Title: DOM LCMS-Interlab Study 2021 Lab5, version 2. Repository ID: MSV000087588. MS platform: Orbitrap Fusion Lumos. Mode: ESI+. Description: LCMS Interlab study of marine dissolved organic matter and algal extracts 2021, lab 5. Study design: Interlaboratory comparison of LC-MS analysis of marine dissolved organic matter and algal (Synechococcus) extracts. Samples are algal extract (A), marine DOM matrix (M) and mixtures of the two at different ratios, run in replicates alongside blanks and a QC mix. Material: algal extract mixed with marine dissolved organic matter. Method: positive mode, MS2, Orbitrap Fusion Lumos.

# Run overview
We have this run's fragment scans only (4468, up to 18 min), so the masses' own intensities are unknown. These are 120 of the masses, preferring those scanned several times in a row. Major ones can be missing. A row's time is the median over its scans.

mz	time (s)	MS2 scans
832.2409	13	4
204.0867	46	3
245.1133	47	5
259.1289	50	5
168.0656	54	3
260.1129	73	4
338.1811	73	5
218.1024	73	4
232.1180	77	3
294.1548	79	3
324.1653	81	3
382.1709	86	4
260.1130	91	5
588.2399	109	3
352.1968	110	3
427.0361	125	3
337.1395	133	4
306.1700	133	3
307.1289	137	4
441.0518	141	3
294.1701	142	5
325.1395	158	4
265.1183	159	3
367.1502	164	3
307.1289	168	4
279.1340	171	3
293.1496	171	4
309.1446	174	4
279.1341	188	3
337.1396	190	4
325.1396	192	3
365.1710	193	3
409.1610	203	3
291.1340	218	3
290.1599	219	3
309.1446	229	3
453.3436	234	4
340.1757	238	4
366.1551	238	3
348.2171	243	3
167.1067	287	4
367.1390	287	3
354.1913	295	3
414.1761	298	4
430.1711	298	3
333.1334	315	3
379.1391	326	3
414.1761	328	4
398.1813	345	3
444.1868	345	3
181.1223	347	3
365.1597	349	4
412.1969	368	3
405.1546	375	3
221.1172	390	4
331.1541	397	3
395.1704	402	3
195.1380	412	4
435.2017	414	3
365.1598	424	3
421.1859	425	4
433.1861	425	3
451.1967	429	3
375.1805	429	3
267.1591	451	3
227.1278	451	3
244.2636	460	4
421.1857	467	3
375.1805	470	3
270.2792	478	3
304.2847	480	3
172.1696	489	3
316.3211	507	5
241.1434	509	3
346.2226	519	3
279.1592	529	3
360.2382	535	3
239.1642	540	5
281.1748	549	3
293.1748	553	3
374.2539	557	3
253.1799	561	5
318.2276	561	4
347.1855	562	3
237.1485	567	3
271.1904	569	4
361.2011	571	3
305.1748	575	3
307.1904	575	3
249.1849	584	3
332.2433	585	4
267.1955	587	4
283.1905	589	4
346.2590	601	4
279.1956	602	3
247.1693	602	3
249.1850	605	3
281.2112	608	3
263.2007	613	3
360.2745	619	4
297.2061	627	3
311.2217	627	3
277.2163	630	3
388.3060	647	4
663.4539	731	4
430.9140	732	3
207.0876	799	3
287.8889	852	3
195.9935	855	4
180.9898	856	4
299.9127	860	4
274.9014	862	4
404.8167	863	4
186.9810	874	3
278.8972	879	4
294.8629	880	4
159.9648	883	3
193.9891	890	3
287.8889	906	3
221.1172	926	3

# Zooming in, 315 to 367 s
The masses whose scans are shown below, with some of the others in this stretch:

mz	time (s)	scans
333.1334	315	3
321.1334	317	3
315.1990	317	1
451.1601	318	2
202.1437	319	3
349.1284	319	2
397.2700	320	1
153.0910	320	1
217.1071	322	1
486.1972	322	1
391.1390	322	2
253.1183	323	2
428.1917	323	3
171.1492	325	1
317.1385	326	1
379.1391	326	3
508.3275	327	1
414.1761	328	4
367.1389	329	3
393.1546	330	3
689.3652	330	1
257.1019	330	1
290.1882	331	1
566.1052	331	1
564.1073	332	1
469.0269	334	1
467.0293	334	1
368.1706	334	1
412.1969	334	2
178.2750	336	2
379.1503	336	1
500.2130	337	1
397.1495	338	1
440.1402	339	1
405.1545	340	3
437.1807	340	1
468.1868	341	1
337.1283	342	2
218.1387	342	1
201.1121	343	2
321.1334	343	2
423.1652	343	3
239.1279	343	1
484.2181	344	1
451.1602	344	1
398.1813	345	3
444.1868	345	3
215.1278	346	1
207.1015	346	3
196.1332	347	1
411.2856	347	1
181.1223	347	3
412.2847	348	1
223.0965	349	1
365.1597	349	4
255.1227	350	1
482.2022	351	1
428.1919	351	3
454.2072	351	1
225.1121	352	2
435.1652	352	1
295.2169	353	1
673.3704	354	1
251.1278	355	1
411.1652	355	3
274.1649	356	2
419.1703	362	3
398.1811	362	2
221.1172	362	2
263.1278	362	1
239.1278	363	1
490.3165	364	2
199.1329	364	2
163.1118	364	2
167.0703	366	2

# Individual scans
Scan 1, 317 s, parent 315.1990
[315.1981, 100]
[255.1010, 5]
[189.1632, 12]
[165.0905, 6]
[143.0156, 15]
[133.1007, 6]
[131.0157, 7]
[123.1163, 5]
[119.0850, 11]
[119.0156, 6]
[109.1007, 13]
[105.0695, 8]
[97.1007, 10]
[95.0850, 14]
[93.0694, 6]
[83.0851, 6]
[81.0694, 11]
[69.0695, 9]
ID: Level 4: C17H31O3S+.
Assigned peaks:
  69.0695 = C5H9+
  81.0694 = C6H9+
  83.0851 = C6H11+
  93.0694 = C7H9+
  95.0850 = C7H11+
  97.1007 = C7H13+
  105.0695 = C8H9+
  109.1007 = C8H13+
  119.0156 = C4H7O2S+
  119.0850 = C9H11+
  123.1163 = C9H15+
  131.0157 = C5H7O2S+
  133.1007 = C10H13+
  143.0156 = C6H7O2S+
  165.0905 = C10H13O2+
  189.1632 = C14H21+
  315.1981 = C17H31O3S+ (precursor)

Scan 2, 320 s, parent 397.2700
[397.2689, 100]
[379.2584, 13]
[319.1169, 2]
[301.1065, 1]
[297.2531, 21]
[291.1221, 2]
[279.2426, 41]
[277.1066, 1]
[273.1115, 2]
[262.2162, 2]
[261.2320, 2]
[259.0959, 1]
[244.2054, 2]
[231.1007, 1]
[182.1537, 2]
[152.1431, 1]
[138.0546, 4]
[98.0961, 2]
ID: Tentative composition C21H37N2O5+.
Assigned peaks:
  98.0961 = C6H12N+
  138.0546 = C7H8NO2+
  182.1537 = C11H20NO+
  261.2320 = C17H29N2+
  262.2162 = C17H28NO+
  279.2426 = C17H31N2O+
  297.2531 = C17H33N2O2+
  379.2584 = C21H35N2O4+ (loss of H2O)
  397.2689 = C21H37N2O5+ (precursor)

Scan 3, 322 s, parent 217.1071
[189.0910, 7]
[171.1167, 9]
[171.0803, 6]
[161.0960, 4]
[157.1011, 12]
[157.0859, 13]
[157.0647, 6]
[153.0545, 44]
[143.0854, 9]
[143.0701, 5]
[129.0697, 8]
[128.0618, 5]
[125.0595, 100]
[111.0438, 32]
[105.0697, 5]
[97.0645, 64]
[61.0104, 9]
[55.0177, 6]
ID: Ion C10H17O5+, likely [M+H]+ of C10H16O5; structure open.
Assigned peaks:
  55.0177 = C3H3O+
  97.0645 = C6H9O+
  105.0697 = C8H9+
  111.0438 = C6H7O2+
  125.0595 = C7H9O2+ (loss of C3H8O3)
  143.0701 = C7H11O3+ (loss of C3H6O2)
  153.0545 = C8H9O3+
  157.0859 = C8H13O3+ (loss of C2H4O2)

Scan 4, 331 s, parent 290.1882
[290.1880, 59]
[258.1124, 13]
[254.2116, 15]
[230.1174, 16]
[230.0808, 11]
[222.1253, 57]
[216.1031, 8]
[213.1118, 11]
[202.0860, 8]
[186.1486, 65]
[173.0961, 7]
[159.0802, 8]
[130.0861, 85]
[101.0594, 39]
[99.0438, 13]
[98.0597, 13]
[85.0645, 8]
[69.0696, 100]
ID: Precursor loses HCl to 254.2116, C5H8 to 222.1253. Fragments with one fitting formula: 130.0861 C6H12NO2+, 101.0594 C5H9O2+, 99.0438 C5H7O2+, 98.0597 C5H8NO+, 85.0645 C5H9O+, 69.0696 C5H9+. Ranked ion formulas (unconfirmed): C14H29NO3P+, score 0.28. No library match.

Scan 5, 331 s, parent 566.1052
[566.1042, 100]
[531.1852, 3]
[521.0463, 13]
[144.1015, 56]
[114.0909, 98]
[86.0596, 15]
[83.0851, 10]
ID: Precursor loses C2H7N to 521.0463. Fragments with one fitting formula: 144.1015 C7H14NO2+, 114.0909 C6H12NO+, 86.0596 C4H8NO+, 83.0851 C6H11+. No confident formula. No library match.

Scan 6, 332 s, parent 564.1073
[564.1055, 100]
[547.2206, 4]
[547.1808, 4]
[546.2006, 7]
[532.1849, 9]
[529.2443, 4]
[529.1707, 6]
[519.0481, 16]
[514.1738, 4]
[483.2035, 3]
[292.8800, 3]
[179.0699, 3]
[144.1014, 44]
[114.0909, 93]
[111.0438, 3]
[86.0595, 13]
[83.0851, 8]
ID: Precursor loses C2H7N to 519.0481. Fragments with one fitting formula: 144.1014 C7H14NO2+, 114.0909 C6H12NO+, 86.0595 C4H8NO+, 83.0851 C6H11+. Ranked ion formulas (unconfirmed): C16H27N3O17P+, score 0.09. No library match.

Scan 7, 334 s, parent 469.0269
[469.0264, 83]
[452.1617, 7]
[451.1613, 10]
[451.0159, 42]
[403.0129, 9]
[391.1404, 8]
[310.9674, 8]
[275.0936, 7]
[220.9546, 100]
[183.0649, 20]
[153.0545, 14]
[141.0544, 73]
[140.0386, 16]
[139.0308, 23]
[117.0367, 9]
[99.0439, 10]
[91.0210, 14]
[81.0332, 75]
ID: Precursor loses H2O to 451.0159. Fragments with one fitting formula: 153.0545 C8H9O3+, 141.0544 C7H9O3+, 99.0439 C5H7O2+, 81.0332 C5H5O+. No confident formula. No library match.

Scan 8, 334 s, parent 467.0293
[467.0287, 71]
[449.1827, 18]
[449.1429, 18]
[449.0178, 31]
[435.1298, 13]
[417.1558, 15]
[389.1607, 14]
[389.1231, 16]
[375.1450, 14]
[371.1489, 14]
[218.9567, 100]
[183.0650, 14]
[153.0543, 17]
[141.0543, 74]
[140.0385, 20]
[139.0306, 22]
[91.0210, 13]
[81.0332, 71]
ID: Precursor loses H2O to 449.0178. Fragments with one fitting formula: 153.0543 C8H9O3+, 141.0543 C7H9O3+, 81.0332 C5H5O+. No confident formula. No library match.

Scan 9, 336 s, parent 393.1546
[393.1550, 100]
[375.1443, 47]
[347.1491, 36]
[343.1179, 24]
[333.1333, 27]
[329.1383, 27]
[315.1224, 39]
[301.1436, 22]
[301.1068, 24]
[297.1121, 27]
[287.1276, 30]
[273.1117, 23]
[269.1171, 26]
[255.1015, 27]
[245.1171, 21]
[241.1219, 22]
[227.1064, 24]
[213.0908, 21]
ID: Ion C20H25O8+, likely [M+H]+ of C20H24O8; structure open.
Assigned peaks:
  213.0908 = C14H13O2+
  227.1064 = C15H15O2+
  241.1219 = C16H17O2+
  245.1171 = C15H17O3+
  255.1015 = C16H15O3+
  269.1171 = C17H17O3+
  273.1117 = C16H17O4+
  287.1276 = C17H19O4+
  297.1121 = C18H17O4+
  301.1068 = C17H17O5+ (loss of C3H8O3)
  301.1436 = C18H21O4+ (loss of C2H4O4)
  315.1224 = C18H19O5+ (loss of C2H6O3)
  329.1383 = C19H21O5+ (loss of CH2O2 + H2O)
  333.1333 = C18H21O6+ (loss of C2H4O2)
  347.1491 = C19H23O6+ (loss of CH2O2)
  393.1550 = C20H25O8+ (precursor)

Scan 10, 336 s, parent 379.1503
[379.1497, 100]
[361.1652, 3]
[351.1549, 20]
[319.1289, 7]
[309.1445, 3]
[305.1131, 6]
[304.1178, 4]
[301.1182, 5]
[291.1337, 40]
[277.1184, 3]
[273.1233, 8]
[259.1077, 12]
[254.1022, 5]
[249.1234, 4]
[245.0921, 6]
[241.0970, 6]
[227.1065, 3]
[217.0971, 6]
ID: Tentative composition C18H23N2O7+.
Assigned peaks:
  217.0971 = C12H13N2O2+
  227.1065 = C15H15O2+
  241.0970 = C14H13N2O2+
  245.0921 = C13H13N2O3+
  249.1234 = C13H17N2O3+
  254.1022 = C12H16NO5+
  259.1077 = C14H15N2O3+
  273.1233 = C15H17N2O3+
  277.1184 = C14H17N2O4+
  291.1337 = C15H19N2O4+ (loss of C3H4O3)
  301.1182 = C16H17N2O4+ (loss of C2H6O3)
  304.1178 = C16H18NO5+ (loss of C2H5NO2)
  305.1131 = C15H17N2O5+ (loss of C3H6O2)
  309.1445 = C15H21N2O5+ (loss of C3H2O2)
  319.1289 = C16H19N2O5+ (loss of C2H4O2)
  351.1549 = C17H23N2O6+ (loss of CO)
  379.1497 = C18H23N2O7+ (precursor)

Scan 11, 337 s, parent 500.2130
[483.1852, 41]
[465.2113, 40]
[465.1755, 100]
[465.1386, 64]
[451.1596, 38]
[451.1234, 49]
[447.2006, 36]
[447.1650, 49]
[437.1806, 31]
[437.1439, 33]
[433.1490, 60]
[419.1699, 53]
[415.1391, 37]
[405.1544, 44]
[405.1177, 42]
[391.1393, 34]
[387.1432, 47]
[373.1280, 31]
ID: Ion C23H34NO11+, likely [M+NH4]+ of C23H30O11; structure open.
Assigned peaks:
  373.1280 = C20H21O7+
  387.1432 = C21H23O7+
  405.1177 = C20H21O9+
  405.1544 = C21H25O8+
  419.1699 = C22H27O8+
  433.1490 = C22H25O9+
  437.1439 = C21H25O10+
  437.1806 = C22H29O9+ (loss of CH5NO2)
  447.1650 = C23H27O9+ (loss of 2 H2O + NH3)
  451.1596 = C22H27O10+
  465.1755 = C23H29O10+ (loss of H2O + NH3)
  483.1852 = C23H31O11+ (loss of NH3)

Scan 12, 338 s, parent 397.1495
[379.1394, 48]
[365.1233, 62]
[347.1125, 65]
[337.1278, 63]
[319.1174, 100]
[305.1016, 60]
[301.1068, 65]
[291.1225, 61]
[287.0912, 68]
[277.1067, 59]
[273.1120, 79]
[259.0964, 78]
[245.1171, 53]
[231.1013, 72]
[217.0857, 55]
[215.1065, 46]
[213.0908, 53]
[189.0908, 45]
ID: Ion formula C19H25O9+; adduct and structure open.
Assigned peaks:
  189.0908 = C12H13O2+
  213.0908 = C14H13O2+
  215.1065 = C14H15O2+
  217.0857 = C13H13O3+
  231.1013 = C14H15O3+
  245.1171 = C15H17O3+
  259.0964 = C15H15O4+
  273.1120 = C16H17O4+
  277.1067 = C15H17O5+
  287.0912 = C16H15O5+
  291.1225 = C16H19O5+
  301.1068 = C17H17O5+
  305.1016 = C16H17O6+ (loss of C3H8O3)
  319.1174 = C17H19O6+ (loss of C2H6O3)
  337.1278 = C17H21O7+ (loss of C2H4O2)
  347.1125 = C18H19O7+
  365.1233 = C18H21O8+ (loss of CH4O)

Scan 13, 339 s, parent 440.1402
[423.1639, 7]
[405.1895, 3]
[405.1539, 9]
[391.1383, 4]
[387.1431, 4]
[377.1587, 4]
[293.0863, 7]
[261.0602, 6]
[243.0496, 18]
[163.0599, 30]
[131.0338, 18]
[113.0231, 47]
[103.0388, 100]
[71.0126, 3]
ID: Ion C16H26NO13+, likely [M+NH4]+ of C16H22O13; structure open.
Assigned peaks:
  103.0388 = C4H7O3+
  113.0231 = C5H5O3+
  131.0338 = C5H7O4+
  163.0599 = C6H11O5+
  243.0496 = C10H11O7+
  261.0602 = C10H13O8+
  293.0863 = C11H17O9+

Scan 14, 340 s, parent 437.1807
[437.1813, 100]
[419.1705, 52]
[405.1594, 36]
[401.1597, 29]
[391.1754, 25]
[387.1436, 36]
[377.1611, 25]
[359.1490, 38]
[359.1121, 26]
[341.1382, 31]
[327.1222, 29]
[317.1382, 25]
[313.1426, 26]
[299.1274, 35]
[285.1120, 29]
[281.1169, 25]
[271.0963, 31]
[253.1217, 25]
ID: Ion C22H29O9+, likely [M+H]+ of C22H28O9; structure open.
Assigned peaks:
  253.1217 = C17H17O2+
  271.0963 = C16H15O4+
  285.1120 = C17H17O4+
  299.1274 = C18H19O4+
  313.1426 = C19H21O4+
  317.1382 = C18H21O5+
  327.1222 = C19H19O5+
  341.1382 = C20H21O5+
  359.1121 = C19H19O7+
  359.1490 = C20H23O6+ (loss of C2H6O3)
  387.1436 = C21H23O7+
  391.1754 = C21H27O7+ (loss of CH2O2)
  401.1597 = C22H25O7+ (loss of 2 H2O)
  437.1813 = C22H29O9+ (precursor)

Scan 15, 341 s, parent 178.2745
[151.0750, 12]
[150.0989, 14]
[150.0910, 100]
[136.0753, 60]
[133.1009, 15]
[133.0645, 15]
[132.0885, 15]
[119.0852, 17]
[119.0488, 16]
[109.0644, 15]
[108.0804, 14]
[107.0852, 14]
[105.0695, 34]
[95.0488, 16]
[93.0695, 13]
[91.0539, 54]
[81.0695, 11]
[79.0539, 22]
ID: No confident formula. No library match.

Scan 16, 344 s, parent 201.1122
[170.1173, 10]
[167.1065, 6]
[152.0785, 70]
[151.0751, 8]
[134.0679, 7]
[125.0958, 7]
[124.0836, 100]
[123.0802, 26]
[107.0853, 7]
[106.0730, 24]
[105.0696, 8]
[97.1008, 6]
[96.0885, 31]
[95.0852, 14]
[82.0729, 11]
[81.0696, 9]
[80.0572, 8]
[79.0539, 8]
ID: Ion formula C10H17O4+; adduct and structure open. This scan alone may not settle the call. Much of the strong signal is not assigned to this ion.

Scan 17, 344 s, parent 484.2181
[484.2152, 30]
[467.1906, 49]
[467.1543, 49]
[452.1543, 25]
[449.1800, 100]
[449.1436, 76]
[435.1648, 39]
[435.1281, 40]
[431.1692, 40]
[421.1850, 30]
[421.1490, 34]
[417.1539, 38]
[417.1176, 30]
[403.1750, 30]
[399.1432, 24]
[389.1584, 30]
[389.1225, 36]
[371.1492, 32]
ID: Ion C23H34NO10+, likely [M+NH4]+ of C23H30O10; structure open.
Assigned peaks:
  371.1492 = C21H23O6+
  389.1225 = C20H21O8+
  389.1584 = C21H25O7+
  399.1432 = C22H23O7+
  403.1750 = C22H27O7+
  417.1539 = C22H25O8+
  421.1490 = C21H25O9+
  421.1850 = C22H29O8+ (loss of CH5NO2)
  431.1692 = C23H27O8+ (loss of 2 H2O + NH3)
  435.1648 = C22H27O9+
  449.1800 = C23H29O9+ (loss of H2O + NH3)
  467.1906 = C23H31O10+ (loss of NH3)
  484.2152 = C23H34NO10+ (precursor)

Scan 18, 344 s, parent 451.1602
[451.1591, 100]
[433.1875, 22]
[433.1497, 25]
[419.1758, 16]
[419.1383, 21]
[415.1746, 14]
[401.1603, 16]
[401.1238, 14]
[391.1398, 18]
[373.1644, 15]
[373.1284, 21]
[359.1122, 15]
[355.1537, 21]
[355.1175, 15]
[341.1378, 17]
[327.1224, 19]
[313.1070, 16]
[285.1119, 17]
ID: Ion formula C22H27O10+; adduct and structure open.
Assigned peaks:
  285.1119 = C17H17O4+
  313.1070 = C18H17O5+
  327.1224 = C19H19O5+
  341.1378 = C20H21O5+
  355.1175 = C20H19O6+
  355.1537 = C21H23O5+ (loss of CH4O5)
  359.1122 = C19H19O7+ (loss of C3H8O3)
  373.1284 = C20H21O7+ (loss of C2H6O3)
  373.1644 = C21H25O6+ (loss of CH2O4)
  451.1591 = C22H27O10+ (precursor)

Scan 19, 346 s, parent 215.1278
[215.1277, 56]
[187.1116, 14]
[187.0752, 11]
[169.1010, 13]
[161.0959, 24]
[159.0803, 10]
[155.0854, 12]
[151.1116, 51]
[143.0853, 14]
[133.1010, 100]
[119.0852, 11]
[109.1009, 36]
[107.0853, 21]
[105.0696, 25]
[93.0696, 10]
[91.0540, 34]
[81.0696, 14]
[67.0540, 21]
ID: A weak lead: FA 11:2;O2, C11H18O4, [M+H]+.
Assigned peaks:
  67.0540 = C5H7+
  81.0696 = C6H9+
  91.0540 = C7H7+
  93.0696 = C7H9+
  105.0696 = C8H9+
  107.0853 = C8H11+
  109.1009 = C8H13+
  119.0852 = C9H11+
  133.1010 = C10H13+
  143.0853 = C11H11+
  151.1116 = C10H15O+ (loss of CH2O2 + H2O)
  161.0959 = C11H13O+ (loss of 3 H2O)
  215.1277 = C11H19O4+ (precursor)

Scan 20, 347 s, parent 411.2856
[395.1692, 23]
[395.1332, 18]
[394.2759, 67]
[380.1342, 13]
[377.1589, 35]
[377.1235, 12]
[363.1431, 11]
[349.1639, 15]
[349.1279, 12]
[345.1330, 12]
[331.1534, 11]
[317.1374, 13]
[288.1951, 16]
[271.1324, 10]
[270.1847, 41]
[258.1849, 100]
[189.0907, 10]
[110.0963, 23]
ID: Fragments with one fitting formula: 110.0963 C7H12N+. No confident formula. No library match.

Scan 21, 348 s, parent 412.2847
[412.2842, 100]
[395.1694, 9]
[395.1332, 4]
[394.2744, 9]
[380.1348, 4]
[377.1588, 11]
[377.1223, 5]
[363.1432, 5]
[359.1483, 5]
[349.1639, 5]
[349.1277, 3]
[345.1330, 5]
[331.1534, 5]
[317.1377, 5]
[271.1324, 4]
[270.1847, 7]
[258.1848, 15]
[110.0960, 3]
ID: Tentative composition C26H38NO3+.

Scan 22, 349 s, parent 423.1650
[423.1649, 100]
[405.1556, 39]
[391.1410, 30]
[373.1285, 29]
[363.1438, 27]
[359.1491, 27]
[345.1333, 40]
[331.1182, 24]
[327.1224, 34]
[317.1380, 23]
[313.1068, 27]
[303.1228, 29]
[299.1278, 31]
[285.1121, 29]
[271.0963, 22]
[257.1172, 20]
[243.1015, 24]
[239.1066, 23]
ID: Ion C21H27O9+, likely [M+H]+ of C21H26O9; structure open.
Assigned peaks:
  239.1066 = C16H15O2+
  243.1015 = C15H15O3+
  257.1172 = C16H17O3+
  271.0963 = C16H15O4+
  285.1121 = C17H17O4+
  299.1278 = C18H19O4+
  303.1228 = C17H19O5+
  313.1068 = C18H17O5+
  317.1380 = C18H21O5+
  327.1224 = C19H19O5+
  345.1333 = C19H21O6+ (loss of C2H6O3)
  359.1491 = C20H23O6+ (loss of CH2O2 + H2O)
  363.1438 = C19H23O7+ (loss of C2H4O2)
  373.1285 = C20H21O7+
  423.1649 = C21H27O9+ (precursor)

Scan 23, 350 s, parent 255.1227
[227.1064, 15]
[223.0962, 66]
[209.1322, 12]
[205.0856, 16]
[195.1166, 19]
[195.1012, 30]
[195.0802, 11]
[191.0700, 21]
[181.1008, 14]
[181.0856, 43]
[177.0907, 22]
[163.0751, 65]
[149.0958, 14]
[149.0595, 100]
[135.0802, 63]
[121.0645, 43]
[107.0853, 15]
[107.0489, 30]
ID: Ion C13H19O5+, likely [M+H]+ of C13H18O5; structure open.
Assigned peaks:
  107.0489 = C7H7O+
  107.0853 = C8H11+
  121.0645 = C8H9O+
  135.0802 = C9H11O+
  149.0595 = C9H9O2+
  149.0958 = C10H13O+
  163.0751 = C10H11O2+ (loss of C3H8O3)
  177.0907 = C11H13O2+ (loss of C2H6O3)
  181.0856 = C10H13O3+ (loss of C3H6O2)
  191.0700 = C11H11O3+
  195.1012 = C11H15O3+ (loss of C2H4O2)
  205.0856 = C12H13O3+
  223.0962 = C12H15O4+ (loss of CH4O)

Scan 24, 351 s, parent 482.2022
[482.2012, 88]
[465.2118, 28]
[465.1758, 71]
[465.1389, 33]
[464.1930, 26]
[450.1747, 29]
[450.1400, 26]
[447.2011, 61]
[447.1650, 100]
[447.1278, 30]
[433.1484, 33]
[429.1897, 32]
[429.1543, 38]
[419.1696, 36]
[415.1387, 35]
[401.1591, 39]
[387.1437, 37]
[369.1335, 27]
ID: Ion formula C23H32NO10+; adduct and structure open.
Assigned peaks:
  369.1335 = C21H21O6+
  387.1437 = C21H23O7+
  401.1591 = C22H25O7+
  415.1387 = C22H23O8+
  419.1696 = C22H27O8+ (loss of CH5NO2)
  429.1543 = C23H25O8+ (loss of 2 H2O + NH3)
  433.1484 = C22H25O9+
  447.1650 = C23H27O9+ (loss of H2O + NH3)
  450.1747 = C22H28NO9+ (loss of CH4O)
  465.1758 = C23H29O10+ (loss of NH3)
  482.2012 = C23H32NO10+ (precursor)

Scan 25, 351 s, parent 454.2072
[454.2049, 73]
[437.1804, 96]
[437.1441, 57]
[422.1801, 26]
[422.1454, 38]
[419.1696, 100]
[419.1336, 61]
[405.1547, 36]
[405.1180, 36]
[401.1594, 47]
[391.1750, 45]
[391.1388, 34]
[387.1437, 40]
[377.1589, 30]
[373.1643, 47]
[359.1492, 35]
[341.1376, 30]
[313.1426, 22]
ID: Ion formula C22H32NO9+; adduct and structure open.
Assigned peaks:
  313.1426 = C19H21O4+
  341.1376 = C20H21O5+
  359.1492 = C20H23O6+
  373.1643 = C21H25O6+
  377.1589 = C20H25O7+ (loss of C2H7NO2)
  387.1437 = C21H23O7+
  391.1388 = C20H23O8+
  391.1750 = C21H27O7+ (loss of CH5NO2)
  401.1594 = C22H25O7+ (loss of 2 H2O + NH3)
  405.1547 = C21H25O8+
  419.1696 = C22H27O8+ (loss of H2O + NH3)
  422.1801 = C21H28NO8+ (loss of CH4O)
  437.1804 = C22H29O9+ (loss of NH3)
  454.2049 = C22H32NO9+ (precursor)

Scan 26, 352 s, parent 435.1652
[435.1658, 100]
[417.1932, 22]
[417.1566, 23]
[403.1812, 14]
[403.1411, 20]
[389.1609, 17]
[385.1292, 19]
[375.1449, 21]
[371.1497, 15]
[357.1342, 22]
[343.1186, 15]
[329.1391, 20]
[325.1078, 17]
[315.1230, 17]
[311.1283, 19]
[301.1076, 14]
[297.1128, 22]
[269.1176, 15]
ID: Ion C22H27O9+, likely [M+H]+ of C22H26O9; structure open.

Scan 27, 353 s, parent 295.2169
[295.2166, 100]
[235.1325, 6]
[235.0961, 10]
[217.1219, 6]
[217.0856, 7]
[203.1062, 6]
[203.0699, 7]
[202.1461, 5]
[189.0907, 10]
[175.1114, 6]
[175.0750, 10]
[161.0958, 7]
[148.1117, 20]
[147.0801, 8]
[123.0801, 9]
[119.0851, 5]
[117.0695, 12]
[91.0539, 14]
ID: Tentative composition C20H27N2+. The call may need more than this one scan.

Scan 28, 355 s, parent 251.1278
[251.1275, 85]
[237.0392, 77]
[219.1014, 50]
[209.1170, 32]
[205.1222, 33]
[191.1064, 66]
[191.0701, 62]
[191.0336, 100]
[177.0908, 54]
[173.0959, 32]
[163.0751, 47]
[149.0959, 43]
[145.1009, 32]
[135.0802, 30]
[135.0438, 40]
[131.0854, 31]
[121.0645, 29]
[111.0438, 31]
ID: Ion formula C14H19O4+; adduct and structure open.
Assigned peaks:
  111.0438 = C6H7O2+
  121.0645 = C8H9O+
  131.0854 = C10H11+
  135.0438 = C8H7O2+
  135.0802 = C9H11O+
  145.1009 = C11H13+
  149.0959 = C10H13O+
  163.0751 = C10H11O2+ (loss of C4H8O2)
  173.0959 = C12H13O+ (loss of C2H6O3)
  177.0908 = C11H13O2+ (loss of C3H6O2)
  191.0701 = C11H11O3+ (loss of C3H8O)
  191.1064 = C12H15O2+ (loss of C2H4O2)
  205.1222 = C13H17O2+ (loss of CH2O2)
  209.1170 = C12H17O3+ (loss of C2H2O)
  219.1014 = C13H15O3+ (loss of CH4O)
  251.1275 = C14H19O4+ (precursor)

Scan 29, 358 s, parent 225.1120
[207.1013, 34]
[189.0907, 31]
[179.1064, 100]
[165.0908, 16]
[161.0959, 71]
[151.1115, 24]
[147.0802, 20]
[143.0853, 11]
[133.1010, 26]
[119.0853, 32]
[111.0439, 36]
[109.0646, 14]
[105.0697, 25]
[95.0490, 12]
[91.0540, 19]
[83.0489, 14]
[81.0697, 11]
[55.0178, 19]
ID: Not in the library, but it fragments like a known compound (CC(C(=O)O)=C1CCC2(C)CCC(O)C(C)C2C1=O) offset by -42.0470 = -C3H6. So [M+H]+ of C12H16O4. The scaffold is a hypothesis.
Assigned peaks:
  55.0178 = C3H3O+
  81.0697 = C6H9+
  83.0489 = C5H7O+
  91.0540 = C7H7+
  95.0490 = C6H7O+
  105.0697 = C8H9+
  109.0646 = C7H9O+
  119.0853 = C9H11+
  133.1010 = C10H13+ (loss of C2H4O4)
  143.0853 = C11H11+
  147.0802 = C10H11O+ (loss of C2H6O3)
  151.1115 = C10H15O+ (loss of C2H2O3)
  161.0959 = C11H13O+ (loss of CH2O2 + H2O)
  165.0908 = C10H13O2+ (loss of C2H4O2)
  179.1064 = C11H15O2+ (loss of CH2O2)
  189.0907 = C12H13O2+ (loss of 2 H2O)
  207.1013 = C12H15O3+ (loss of H2O)

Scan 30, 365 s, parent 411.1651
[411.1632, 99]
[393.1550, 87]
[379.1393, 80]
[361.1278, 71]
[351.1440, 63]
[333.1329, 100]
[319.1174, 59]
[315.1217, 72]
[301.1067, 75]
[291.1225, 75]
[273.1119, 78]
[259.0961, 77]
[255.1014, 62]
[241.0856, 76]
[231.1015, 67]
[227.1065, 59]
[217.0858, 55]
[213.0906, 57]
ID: Ion C20H27O9+, likely [M+H]+ of C20H26O9; structure open.
Assigned peaks:
  213.0906 = C14H13O2+
  217.0858 = C13H13O3+
  227.1065 = C15H15O2+
  231.1015 = C14H15O3+
  259.0961 = C15H15O4+
  273.1119 = C16H17O4+
  291.1225 = C16H19O5+
  301.1067 = C17H17O5+
  315.1217 = C18H19O5+
  319.1174 = C17H19O6+ (loss of C3H8O3)
  333.1329 = C18H21O6+ (loss of C2H6O3)
  351.1440 = C18H23O7+ (loss of C2H4O2)
  361.1278 = C19H21O7+
  411.1632 = C20H27O9+ (precursor)

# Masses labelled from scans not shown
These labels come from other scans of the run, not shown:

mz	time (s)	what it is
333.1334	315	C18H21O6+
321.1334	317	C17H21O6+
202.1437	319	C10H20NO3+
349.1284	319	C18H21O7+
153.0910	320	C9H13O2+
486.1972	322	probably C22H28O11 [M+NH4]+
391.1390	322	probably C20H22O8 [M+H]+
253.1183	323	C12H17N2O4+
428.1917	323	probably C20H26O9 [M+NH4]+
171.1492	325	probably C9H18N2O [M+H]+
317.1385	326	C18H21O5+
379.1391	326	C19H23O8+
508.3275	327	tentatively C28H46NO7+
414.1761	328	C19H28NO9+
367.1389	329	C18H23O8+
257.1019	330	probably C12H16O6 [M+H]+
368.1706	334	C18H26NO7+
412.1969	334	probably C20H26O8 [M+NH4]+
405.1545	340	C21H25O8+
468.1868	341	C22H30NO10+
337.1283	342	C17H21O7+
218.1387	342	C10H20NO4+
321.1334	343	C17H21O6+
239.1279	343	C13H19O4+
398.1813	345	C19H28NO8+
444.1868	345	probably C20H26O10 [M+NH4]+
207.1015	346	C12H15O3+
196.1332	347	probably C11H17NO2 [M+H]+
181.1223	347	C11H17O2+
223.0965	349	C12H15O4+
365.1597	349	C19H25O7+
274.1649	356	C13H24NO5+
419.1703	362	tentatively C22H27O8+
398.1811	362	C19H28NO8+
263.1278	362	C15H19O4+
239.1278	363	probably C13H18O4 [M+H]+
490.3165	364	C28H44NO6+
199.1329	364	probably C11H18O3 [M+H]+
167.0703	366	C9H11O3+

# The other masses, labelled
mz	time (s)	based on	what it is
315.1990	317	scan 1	C17H31O3S+
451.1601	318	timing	probably [M+H-H2O]+ of the molecule that gives 486.1972 (C22H28O11)
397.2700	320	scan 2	tentatively C21H37N2O5+
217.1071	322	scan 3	probably C10H16O5 [M+H]+
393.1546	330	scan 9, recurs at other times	probably C20H24O8 [M+H]+ (perhaps background, or a peak's tail)
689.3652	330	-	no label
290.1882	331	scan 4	no label
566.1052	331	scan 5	no label
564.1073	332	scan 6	no label
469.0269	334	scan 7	no label
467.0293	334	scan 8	no label
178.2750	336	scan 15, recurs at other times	no label (perhaps background, or a peak's tail)
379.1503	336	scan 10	tentatively C18H23N2O7+
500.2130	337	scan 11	probably C23H30O11 [M+NH4]+
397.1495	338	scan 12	C19H25O9+
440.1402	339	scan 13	probably C16H22O13 [M+NH4]+
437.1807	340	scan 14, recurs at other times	probably C22H28O9 [M+H]+ (perhaps background, or a peak's tail)
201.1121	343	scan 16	probably C10H17O4+ (the spectrum may be mixed)
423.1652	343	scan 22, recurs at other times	probably C21H26O9 [M+H]+ (perhaps background, or a peak's tail)
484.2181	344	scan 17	probably C23H30O10 [M+NH4]+
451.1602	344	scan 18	C22H27O10+
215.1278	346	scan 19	tentatively FA 11:2;O2, C11H18O4 [M+H]+
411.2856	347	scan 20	no label
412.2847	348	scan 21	tentatively C26H38NO3+
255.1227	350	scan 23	probably C13H18O5 [M+H]+
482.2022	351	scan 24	C23H32NO10+
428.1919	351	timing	probably [M+NH4]+ of the molecule that gives 411.1652 (C20H26O9)
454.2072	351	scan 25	C22H32NO9+
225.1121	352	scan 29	probably C12H16O4 [M+H]+
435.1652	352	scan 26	probably C22H26O9 [M+H]+
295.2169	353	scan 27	tentatively C20H27N2+
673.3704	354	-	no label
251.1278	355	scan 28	C14H19O4+
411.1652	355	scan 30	probably C20H26O9 [M+H]+
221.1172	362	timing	probably [M+H-H2O]+ of the molecule that gives 239.1278 (C13H18O4)
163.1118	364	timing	probably [M+H-2H2O]+ of the molecule that gives 199.1329 (C11H18O3)

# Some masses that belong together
- At 322 s, 2 masses probably come from one molecule, C22H28O11: 486.1972 [M+NH4]+ and 451.1601 [M+H-H2O]+.
- At 355 s, 2 masses probably come from one molecule, C20H26O9: 411.1652 [M+H]+ and 428.1919 [M+NH4]+.
- At 363 s, 2 masses probably come from one molecule, C13H18O4: 239.1278 [M+H]+ and 221.1172 [M+H-H2O]+.
- At 364 s, 2 masses probably come from one molecule, C11H18O3: 199.1329 [M+H]+ and 163.1118 [M+H-2H2O]+.